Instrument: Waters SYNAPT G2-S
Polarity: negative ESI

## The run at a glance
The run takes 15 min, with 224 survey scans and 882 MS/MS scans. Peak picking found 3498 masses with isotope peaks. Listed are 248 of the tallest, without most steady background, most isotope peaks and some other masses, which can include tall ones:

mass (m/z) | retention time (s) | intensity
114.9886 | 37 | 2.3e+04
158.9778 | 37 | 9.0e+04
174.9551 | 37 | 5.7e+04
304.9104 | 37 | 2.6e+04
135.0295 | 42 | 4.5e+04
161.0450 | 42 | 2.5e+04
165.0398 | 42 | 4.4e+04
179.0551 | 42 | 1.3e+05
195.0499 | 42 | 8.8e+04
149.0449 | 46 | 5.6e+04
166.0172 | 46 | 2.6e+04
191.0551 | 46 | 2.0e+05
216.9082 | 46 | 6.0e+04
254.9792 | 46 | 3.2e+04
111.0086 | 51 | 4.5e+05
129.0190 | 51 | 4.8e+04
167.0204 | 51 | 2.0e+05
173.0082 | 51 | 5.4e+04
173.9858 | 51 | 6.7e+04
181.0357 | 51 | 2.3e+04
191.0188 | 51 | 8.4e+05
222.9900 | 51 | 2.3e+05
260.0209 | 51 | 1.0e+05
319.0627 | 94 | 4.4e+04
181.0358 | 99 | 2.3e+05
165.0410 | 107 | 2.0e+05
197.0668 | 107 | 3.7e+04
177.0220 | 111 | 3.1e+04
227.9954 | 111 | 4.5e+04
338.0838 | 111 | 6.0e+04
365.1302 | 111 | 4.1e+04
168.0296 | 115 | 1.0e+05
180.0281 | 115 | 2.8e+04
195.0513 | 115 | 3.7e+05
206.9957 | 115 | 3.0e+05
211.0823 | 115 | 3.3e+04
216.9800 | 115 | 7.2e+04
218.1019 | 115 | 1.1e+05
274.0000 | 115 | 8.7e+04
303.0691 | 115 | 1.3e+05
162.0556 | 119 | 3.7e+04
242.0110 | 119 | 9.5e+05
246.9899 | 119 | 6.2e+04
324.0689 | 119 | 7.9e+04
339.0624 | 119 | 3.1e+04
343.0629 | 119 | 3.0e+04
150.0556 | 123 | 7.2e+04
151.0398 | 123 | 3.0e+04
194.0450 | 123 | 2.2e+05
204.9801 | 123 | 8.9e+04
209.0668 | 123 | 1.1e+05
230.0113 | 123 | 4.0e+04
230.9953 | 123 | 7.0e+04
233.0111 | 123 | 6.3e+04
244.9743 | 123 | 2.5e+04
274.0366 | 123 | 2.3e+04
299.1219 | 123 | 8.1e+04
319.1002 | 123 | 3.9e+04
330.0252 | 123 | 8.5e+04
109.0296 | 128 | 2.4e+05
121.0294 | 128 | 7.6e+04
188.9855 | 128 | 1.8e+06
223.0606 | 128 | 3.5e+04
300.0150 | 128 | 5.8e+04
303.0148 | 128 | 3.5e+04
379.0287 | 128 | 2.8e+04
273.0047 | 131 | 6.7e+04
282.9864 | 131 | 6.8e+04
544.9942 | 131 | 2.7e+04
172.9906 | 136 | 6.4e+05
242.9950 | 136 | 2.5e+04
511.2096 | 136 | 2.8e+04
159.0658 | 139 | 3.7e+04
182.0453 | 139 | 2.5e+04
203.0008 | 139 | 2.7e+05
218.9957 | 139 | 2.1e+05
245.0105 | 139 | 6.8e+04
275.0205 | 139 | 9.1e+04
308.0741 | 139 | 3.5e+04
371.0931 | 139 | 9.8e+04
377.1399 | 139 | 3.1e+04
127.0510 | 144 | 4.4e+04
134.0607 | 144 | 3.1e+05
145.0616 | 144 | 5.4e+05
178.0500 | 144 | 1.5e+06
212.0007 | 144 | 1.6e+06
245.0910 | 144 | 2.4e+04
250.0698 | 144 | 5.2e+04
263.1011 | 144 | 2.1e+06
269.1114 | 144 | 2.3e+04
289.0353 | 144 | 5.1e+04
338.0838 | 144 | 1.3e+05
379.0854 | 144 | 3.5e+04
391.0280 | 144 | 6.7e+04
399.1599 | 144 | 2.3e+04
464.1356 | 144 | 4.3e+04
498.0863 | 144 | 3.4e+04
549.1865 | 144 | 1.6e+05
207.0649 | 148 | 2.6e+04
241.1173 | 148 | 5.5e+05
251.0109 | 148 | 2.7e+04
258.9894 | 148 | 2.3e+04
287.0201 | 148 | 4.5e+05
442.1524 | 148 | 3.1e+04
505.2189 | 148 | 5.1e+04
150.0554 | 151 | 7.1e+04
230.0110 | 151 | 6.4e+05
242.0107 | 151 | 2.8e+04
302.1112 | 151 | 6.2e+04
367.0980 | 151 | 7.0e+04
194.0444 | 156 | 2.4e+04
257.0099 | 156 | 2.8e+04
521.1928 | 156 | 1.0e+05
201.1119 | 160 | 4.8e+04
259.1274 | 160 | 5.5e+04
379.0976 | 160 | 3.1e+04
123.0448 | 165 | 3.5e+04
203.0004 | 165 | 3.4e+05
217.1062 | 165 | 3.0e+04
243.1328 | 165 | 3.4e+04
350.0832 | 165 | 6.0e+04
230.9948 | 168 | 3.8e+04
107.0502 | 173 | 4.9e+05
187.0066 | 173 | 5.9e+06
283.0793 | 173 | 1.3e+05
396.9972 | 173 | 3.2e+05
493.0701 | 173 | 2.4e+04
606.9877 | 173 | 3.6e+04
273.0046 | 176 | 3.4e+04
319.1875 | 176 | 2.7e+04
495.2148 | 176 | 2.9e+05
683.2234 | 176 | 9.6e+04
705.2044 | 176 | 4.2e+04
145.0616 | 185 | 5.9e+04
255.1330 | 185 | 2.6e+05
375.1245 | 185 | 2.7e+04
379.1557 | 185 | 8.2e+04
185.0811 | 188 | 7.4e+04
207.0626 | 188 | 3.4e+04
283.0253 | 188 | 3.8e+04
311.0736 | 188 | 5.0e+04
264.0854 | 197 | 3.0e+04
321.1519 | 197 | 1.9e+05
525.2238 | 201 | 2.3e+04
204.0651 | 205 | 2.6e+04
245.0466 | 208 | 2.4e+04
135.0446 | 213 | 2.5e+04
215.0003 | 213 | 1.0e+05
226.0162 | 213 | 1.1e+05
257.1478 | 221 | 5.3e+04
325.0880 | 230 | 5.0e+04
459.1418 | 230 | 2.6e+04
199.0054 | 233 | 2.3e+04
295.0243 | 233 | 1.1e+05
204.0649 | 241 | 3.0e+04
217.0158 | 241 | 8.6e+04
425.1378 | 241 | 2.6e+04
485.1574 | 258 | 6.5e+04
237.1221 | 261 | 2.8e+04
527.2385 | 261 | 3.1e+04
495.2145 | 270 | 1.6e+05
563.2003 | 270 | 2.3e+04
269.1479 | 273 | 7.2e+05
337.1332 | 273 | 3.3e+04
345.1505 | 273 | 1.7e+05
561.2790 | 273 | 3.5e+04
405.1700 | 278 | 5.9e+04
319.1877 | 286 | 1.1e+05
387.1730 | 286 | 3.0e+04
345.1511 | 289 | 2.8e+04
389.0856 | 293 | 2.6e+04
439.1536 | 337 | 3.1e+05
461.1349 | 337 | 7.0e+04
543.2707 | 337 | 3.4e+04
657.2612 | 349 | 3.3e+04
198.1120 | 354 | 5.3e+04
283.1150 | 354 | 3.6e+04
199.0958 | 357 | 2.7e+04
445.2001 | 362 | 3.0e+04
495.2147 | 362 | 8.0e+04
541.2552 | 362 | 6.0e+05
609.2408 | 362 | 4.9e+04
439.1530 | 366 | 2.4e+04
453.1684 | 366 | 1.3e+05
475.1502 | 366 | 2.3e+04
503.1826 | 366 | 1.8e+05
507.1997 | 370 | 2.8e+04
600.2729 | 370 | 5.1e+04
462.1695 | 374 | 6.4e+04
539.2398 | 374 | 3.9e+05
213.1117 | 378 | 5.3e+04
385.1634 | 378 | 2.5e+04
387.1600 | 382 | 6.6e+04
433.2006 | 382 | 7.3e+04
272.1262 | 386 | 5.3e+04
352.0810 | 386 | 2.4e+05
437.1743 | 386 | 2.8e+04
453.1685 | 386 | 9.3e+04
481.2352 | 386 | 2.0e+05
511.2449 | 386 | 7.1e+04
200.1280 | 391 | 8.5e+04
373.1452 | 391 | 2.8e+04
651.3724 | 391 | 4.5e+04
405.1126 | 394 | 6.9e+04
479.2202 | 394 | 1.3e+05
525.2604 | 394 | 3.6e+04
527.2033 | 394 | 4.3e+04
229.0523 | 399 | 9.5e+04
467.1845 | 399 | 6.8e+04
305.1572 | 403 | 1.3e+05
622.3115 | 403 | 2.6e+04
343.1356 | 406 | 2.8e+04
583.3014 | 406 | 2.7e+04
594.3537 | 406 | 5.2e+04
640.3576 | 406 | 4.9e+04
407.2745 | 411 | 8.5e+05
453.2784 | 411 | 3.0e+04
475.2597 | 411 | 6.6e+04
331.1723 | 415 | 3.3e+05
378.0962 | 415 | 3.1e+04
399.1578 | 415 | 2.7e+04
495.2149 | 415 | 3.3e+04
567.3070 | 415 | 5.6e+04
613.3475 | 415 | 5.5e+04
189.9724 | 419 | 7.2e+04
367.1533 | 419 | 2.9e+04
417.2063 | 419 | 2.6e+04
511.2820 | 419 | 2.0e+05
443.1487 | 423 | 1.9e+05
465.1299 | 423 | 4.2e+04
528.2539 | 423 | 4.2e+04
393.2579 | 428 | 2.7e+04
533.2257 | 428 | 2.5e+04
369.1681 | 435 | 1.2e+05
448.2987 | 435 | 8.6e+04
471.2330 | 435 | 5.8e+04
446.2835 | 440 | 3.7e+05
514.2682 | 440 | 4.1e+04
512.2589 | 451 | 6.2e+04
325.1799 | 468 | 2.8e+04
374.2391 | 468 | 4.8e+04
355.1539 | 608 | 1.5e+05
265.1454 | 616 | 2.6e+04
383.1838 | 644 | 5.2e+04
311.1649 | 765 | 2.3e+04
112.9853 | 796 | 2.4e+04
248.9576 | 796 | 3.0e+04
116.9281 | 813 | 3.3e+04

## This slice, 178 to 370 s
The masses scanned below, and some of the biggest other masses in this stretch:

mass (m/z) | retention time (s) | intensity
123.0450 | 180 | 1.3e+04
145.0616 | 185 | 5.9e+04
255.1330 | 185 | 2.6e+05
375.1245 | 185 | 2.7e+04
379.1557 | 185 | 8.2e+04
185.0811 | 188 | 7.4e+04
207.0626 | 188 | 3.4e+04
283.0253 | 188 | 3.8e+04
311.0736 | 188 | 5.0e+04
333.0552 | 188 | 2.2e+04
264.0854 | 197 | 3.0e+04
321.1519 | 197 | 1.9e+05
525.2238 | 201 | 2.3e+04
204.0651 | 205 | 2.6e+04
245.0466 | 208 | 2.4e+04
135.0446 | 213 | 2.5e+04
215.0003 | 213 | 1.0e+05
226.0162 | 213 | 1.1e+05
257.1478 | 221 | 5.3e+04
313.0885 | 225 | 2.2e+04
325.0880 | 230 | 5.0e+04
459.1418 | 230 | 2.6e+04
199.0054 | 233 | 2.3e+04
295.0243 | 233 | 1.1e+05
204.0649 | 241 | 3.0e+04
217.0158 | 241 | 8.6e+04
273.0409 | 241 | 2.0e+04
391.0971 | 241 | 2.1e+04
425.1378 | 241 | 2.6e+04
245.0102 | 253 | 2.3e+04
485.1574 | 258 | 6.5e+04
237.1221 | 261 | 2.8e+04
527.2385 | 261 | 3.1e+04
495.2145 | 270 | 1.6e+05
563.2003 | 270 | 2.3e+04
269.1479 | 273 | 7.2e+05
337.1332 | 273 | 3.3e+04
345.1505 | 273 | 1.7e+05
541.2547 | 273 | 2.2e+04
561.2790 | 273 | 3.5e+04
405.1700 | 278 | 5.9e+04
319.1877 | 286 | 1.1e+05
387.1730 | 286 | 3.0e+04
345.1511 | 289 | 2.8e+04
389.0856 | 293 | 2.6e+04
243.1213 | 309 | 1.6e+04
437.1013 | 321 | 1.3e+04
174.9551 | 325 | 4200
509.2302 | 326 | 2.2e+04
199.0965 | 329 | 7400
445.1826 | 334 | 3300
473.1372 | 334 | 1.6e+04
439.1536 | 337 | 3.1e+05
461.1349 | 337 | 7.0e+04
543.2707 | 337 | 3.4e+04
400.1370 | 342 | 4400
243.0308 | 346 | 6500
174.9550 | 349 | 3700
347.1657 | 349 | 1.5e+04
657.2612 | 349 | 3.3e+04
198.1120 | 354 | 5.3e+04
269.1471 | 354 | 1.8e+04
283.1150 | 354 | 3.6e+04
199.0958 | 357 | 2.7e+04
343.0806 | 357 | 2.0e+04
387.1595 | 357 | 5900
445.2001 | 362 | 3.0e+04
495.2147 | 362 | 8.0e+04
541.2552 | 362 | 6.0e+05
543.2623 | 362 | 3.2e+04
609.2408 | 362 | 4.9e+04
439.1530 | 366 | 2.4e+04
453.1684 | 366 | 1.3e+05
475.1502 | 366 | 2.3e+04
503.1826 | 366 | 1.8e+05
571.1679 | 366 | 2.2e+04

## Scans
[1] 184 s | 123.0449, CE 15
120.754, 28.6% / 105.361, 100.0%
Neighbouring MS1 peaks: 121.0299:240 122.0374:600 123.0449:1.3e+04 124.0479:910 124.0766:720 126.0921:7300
Ion formula C7H7O2-; adduct and structure open. Possibly formed in the source. Much of the strong signal is not assigned to this ion.

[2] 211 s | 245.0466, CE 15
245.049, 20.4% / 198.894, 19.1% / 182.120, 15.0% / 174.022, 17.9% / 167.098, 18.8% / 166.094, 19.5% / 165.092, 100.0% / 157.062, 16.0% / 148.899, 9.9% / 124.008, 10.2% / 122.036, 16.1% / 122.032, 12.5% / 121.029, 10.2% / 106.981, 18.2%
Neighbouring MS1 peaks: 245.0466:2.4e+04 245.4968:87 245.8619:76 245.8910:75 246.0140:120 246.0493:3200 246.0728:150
Ion formula probably C10H13O5S-. A better scan would help confirm this.
Peak assignments: 245.049 C10H13O5S- precursor | 165.092 C10H13O2- (SO3 lost) | 121.029 C7H5O2- (C3H8O3S lost) | 106.981 C2H3O3S- (C8H10O2 lost)

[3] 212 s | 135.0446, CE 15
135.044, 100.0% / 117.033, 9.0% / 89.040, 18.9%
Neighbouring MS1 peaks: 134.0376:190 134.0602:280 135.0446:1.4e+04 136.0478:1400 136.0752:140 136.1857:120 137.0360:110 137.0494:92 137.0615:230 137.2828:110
Ion formula C8H7O2-; adduct and structure open. Likely class: Benzene and substituted derivatives. A better scan would help confirm this.
Peak assignments: 135.044 C8H7O2- precursor | 89.040 C7H5- (CH2O2 lost)

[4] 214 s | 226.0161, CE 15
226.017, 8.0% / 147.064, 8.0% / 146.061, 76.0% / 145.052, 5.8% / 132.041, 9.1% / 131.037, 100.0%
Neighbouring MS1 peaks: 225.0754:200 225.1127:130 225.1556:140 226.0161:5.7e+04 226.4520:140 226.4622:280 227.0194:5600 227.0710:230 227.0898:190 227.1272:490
Ion C9H8NO4S-, likely [M-H]- of C9H9NO4S; structure open.
Peak assignments: 226.017 C9H8NO4S- precursor | 146.061 C9H8NO- (SO3 lost)
Structure candidates for C9H9NO4S [M-H]-, most likely first: 0.08 Cn1ccc2cc(OS(=O)(=O)O)ccc21 (in silico) | 0.04 Cn1cc(OS(=O)(=O)O)c2ccccc21 (in silico) | 0.88 other

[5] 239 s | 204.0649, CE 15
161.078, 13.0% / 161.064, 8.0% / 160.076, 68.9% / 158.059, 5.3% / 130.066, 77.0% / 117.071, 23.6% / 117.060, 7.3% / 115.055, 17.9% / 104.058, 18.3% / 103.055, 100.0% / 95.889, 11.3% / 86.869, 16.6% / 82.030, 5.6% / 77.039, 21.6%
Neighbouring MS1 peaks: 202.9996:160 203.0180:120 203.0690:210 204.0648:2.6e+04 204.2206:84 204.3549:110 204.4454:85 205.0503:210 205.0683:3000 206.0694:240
Ion formula C11H10NO3-; adduct and structure open.
Peak assignments: 160.076 C10H10NO- (CO2 lost) | 130.066 C9H8N- (C2H2O3 lost) | 117.071 C9H9- (C2HNO3 lost) | 115.055 C9H7- (C2H3NO3 lost) | 103.055 C8H7- (C3H3NO3 lost) | 82.030 C4H4NO- (C7H6O2 lost) | 77.039 C6H5- (C5H5NO3 lost)

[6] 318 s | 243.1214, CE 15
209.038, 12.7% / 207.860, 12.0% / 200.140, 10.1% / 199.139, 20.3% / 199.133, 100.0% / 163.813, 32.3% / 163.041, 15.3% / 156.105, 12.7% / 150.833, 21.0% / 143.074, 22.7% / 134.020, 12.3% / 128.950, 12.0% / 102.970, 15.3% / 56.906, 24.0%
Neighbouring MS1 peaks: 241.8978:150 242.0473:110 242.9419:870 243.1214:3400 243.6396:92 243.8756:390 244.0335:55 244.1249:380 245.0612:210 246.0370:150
Ion formula C12H19O5-; adduct and structure open. A better scan would help confirm this. Much of the strong signal is not assigned to this ion.

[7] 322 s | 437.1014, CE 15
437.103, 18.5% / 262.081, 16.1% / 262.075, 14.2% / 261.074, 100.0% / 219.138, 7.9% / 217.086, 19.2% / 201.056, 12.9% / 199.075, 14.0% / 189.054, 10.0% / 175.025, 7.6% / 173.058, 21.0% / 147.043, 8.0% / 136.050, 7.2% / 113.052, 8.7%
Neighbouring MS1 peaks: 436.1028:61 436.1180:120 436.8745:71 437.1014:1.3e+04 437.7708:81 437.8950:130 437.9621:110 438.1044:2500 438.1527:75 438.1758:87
No formula scored well. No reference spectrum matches.

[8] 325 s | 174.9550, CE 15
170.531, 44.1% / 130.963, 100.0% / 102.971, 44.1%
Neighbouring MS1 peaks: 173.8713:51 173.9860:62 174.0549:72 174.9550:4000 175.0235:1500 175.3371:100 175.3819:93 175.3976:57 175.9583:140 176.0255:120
Ion formula CH5O6P2-; adduct and structure open. A better scan would help confirm this.

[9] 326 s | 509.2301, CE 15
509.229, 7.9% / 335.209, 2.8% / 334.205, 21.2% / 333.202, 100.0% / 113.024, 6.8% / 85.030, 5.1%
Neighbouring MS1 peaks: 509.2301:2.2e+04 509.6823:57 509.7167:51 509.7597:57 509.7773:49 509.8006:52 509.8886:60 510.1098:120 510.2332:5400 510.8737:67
Ranked ion formulas (unconfirmed): C28H33N2O7- 0.11. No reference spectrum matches.

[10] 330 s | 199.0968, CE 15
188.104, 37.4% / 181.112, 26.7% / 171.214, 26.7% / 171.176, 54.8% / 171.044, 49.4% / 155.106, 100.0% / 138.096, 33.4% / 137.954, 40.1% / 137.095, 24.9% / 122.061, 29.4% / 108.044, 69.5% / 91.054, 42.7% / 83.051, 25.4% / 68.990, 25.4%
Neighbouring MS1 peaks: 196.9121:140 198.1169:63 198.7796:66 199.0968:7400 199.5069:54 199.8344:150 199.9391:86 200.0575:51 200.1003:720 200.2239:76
Ion formula probably C10H15O4-. Much of the strong signal is not assigned to this ion.

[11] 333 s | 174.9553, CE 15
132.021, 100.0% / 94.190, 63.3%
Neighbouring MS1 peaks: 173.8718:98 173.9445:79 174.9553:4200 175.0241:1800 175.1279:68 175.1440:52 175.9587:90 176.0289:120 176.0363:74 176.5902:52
Ion formula probably CH5O6P2-. A better scan would help confirm this. Much of the strong signal is not assigned to this ion.

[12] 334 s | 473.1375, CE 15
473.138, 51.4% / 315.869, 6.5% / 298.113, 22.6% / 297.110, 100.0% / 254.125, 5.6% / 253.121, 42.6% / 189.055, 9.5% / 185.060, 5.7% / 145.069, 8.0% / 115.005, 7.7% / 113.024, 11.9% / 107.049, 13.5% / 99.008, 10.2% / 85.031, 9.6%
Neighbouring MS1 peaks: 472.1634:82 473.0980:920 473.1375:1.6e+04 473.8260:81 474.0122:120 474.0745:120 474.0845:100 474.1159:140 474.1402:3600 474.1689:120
Ranked ion formulas (unconfirmed): C23H25N2O7S- 0.08. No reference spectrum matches.

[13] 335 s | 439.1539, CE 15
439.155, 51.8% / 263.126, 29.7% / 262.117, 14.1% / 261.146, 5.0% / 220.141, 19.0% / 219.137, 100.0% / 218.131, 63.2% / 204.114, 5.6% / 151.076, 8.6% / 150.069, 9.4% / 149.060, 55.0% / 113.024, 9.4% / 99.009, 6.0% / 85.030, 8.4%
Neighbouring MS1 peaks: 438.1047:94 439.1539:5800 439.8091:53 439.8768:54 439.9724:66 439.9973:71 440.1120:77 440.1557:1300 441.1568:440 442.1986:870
No formula scored well. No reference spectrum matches.

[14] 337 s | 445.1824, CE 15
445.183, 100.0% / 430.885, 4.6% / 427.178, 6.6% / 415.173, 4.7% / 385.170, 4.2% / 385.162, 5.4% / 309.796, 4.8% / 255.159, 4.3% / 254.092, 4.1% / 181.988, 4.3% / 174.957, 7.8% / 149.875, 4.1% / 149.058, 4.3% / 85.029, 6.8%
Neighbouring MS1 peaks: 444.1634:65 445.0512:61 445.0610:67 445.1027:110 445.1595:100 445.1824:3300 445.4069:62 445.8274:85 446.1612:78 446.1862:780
Precursor loses CH2O to 415.173, C2H4O2 to 385.162. No formula scored well. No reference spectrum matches.

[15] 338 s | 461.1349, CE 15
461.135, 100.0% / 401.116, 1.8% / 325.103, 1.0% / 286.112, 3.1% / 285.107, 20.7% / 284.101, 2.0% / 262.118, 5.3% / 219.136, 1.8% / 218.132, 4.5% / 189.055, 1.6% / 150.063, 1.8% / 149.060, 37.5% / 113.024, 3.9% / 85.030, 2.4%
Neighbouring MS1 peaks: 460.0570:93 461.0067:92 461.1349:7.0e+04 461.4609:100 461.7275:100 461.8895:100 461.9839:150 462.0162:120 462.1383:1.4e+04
No formula scored well. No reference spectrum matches.

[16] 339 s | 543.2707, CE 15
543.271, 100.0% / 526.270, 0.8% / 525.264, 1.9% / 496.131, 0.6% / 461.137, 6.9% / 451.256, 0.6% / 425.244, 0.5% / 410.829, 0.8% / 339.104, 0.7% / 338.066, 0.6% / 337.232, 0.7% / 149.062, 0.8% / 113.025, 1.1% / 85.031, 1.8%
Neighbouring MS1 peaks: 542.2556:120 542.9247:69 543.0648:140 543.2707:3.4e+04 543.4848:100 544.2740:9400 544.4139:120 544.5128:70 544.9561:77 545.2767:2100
Precursor loses H2O to 525.264. No formula scored well. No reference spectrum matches.

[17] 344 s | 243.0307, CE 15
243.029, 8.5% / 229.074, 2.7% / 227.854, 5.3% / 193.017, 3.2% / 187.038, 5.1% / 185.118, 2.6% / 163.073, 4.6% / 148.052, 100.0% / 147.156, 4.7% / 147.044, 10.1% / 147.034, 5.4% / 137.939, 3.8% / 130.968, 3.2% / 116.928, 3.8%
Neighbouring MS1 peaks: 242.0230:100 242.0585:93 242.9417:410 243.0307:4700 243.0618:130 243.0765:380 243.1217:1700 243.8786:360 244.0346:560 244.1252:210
Ion formula probably C13H7O5-. Possibly formed in the source. Much of the strong signal is not assigned to this ion.

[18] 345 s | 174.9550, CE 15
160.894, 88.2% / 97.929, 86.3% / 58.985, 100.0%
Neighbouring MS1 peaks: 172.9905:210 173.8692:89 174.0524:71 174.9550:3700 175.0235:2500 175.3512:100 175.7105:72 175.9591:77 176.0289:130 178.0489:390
Ion formula probably CH5O6P2-. A better scan would help confirm this. Much of the strong signal is not assigned to this ion. The spectrum may be mixed.

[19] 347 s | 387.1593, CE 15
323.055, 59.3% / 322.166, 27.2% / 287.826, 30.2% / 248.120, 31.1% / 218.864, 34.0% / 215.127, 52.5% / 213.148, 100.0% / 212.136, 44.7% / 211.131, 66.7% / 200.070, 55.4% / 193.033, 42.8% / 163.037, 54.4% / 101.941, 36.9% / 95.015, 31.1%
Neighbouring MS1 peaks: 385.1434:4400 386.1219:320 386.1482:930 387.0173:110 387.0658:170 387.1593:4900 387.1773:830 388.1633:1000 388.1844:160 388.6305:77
No formula scored well. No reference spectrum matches.

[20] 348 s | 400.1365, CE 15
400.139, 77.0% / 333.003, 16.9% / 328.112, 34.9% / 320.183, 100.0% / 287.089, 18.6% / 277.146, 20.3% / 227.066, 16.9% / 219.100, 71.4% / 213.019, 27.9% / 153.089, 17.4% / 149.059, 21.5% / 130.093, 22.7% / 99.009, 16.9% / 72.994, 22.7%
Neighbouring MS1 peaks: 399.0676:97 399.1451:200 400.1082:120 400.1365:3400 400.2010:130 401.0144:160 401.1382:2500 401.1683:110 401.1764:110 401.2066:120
No formula scored well. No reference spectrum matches.

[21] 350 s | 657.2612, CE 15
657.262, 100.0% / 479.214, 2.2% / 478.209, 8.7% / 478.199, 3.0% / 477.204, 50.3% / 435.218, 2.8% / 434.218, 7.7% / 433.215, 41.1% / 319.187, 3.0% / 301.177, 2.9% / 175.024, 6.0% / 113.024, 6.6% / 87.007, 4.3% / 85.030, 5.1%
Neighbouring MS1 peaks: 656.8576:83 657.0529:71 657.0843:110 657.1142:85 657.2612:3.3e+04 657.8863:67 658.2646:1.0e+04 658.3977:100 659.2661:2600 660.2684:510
Ranked ion formulas (unconfirmed): C40H37N2O7- 0.09. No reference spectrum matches.

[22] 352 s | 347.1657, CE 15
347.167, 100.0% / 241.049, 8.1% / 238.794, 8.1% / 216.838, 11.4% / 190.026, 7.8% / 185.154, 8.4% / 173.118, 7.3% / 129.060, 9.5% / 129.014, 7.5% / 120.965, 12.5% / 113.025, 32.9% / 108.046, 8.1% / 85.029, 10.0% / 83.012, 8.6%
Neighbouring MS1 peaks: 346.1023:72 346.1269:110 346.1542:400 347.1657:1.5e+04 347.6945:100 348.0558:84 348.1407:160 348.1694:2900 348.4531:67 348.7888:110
No formula scored well. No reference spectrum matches.

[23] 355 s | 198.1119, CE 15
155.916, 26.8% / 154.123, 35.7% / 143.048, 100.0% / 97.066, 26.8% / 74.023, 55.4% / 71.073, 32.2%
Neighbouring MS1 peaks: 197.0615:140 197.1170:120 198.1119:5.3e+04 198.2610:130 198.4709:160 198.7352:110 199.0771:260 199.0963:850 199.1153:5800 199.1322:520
Ion formula probably C10H16NO3-. A better scan would help confirm this. Much of the strong signal is not assigned to this ion.

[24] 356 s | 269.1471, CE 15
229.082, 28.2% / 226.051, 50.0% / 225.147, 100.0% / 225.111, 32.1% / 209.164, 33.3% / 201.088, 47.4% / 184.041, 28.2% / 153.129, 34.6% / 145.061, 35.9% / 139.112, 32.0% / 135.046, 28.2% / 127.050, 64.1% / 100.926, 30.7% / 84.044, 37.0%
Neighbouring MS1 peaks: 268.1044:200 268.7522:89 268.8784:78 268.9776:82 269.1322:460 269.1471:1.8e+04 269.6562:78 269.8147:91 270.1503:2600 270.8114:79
No formula scored well. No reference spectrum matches.

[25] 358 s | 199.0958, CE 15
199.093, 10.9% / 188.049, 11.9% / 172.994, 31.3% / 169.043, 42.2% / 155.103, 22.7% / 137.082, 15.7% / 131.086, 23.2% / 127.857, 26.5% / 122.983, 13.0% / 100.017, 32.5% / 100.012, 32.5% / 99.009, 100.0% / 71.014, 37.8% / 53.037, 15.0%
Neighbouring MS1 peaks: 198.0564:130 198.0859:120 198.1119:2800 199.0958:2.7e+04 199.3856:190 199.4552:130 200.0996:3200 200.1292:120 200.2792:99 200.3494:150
Ion formula probably C10H15O4-. A better scan would help confirm this.

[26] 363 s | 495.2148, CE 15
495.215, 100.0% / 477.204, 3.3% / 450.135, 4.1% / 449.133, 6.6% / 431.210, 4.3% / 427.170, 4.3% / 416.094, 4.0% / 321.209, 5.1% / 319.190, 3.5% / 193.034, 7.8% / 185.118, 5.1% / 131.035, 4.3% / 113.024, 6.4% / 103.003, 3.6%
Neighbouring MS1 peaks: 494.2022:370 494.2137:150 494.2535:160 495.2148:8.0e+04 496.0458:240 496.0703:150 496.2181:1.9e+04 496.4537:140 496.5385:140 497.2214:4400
Precursor loses H2O to 477.204. No formula scored well. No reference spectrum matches.

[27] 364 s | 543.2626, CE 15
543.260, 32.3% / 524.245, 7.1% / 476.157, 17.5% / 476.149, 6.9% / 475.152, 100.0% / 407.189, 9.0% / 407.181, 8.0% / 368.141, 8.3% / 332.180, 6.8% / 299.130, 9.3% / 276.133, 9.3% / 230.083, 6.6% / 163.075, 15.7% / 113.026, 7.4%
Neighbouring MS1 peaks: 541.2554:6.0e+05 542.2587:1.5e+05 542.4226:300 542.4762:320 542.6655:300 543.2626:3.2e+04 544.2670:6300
No formula scored well. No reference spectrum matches.

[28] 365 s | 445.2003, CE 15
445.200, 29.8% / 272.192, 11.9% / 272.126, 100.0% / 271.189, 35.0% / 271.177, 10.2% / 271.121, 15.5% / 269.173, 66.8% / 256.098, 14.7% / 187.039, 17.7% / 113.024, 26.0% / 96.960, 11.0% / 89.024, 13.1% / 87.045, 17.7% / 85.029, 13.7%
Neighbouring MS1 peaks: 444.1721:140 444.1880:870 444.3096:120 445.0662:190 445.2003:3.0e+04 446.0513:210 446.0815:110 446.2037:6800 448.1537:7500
No formula scored well. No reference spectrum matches.

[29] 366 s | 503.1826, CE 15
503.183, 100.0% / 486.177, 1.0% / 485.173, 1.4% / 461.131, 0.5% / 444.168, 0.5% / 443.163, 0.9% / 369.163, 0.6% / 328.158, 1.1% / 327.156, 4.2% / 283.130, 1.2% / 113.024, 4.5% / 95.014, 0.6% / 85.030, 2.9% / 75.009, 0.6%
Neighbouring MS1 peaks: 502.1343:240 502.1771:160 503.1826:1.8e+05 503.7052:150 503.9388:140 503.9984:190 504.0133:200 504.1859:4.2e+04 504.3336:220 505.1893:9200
Precursor loses H2O to 485.173, C2H4O2 to 443.163. Ranked ion formulas (unconfirmed): C28H27N2O7- 0.41. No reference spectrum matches.

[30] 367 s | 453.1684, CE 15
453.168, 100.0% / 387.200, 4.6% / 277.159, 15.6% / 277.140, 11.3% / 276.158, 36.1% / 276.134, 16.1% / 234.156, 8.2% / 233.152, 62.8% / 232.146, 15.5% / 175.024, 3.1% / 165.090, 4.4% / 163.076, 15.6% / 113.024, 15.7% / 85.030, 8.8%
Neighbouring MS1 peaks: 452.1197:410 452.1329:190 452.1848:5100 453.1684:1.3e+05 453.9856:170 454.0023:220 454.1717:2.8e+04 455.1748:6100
No formula scored well. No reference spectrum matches.

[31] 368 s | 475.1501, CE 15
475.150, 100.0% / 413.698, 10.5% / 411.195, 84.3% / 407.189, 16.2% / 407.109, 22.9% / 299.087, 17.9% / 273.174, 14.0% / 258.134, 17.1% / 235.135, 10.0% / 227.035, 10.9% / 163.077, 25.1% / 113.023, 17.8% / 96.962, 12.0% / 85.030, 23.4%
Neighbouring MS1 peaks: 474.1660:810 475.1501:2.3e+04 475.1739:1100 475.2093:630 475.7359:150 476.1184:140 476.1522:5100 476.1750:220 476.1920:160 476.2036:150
No formula scored well. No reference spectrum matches.

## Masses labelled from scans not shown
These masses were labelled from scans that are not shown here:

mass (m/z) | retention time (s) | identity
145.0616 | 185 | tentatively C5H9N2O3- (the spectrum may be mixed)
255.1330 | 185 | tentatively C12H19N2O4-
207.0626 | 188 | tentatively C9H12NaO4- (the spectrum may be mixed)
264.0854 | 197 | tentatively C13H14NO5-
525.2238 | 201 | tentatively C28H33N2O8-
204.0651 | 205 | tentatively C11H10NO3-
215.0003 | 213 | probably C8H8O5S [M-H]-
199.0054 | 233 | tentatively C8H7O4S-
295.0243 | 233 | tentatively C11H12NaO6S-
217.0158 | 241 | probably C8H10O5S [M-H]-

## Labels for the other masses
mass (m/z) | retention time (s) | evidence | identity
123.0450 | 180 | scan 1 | probably C7H7O2- (the spectrum may be mixed)
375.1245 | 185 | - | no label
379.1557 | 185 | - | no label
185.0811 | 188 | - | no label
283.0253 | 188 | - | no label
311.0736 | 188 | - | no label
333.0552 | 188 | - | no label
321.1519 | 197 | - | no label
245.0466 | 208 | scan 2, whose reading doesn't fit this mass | no label
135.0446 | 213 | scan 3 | probably C8H7O2-
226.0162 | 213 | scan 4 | probably C9H9NO4S [M-H]-
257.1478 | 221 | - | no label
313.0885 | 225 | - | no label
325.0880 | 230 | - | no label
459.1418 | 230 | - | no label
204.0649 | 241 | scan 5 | C11H10NO3-
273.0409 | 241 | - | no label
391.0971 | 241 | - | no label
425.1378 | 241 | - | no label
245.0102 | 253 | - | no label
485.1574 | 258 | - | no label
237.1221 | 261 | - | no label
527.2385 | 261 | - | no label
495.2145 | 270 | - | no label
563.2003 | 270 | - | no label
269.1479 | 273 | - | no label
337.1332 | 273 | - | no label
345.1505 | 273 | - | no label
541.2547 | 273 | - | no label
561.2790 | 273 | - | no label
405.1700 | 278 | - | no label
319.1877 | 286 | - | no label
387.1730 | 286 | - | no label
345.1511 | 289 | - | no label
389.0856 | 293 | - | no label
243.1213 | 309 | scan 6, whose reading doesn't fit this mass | no label
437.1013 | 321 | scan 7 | no label
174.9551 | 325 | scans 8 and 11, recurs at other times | probably CH5O6P2- (perhaps background, or a peak's tail)
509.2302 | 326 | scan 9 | no label
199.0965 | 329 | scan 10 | tentatively C10H15O4- (the spectrum may be mixed)
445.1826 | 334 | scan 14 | no label
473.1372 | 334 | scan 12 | no label
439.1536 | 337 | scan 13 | no label
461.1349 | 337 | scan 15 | no label
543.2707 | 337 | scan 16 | no label
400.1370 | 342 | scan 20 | no label
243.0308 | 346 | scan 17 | tentatively C13H7O5- (the spectrum may be mixed)
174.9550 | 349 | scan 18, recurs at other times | tentatively CH5O6P2- (the spectrum may be mixed) (perhaps background, or a peak's tail)
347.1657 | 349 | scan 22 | no label
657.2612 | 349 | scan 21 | no label
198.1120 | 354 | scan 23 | tentatively C10H16NO3- (the spectrum may be mixed)
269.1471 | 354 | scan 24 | no label
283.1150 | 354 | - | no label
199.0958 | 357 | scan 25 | tentatively C10H15O4-
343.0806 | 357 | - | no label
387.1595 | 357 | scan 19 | no label
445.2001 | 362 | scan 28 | no label
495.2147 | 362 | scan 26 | no label
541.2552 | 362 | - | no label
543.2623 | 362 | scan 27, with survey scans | probably an isotope peak of 541.2552
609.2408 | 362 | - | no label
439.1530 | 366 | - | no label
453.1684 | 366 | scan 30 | no label
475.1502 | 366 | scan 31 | no label
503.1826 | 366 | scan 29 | no label
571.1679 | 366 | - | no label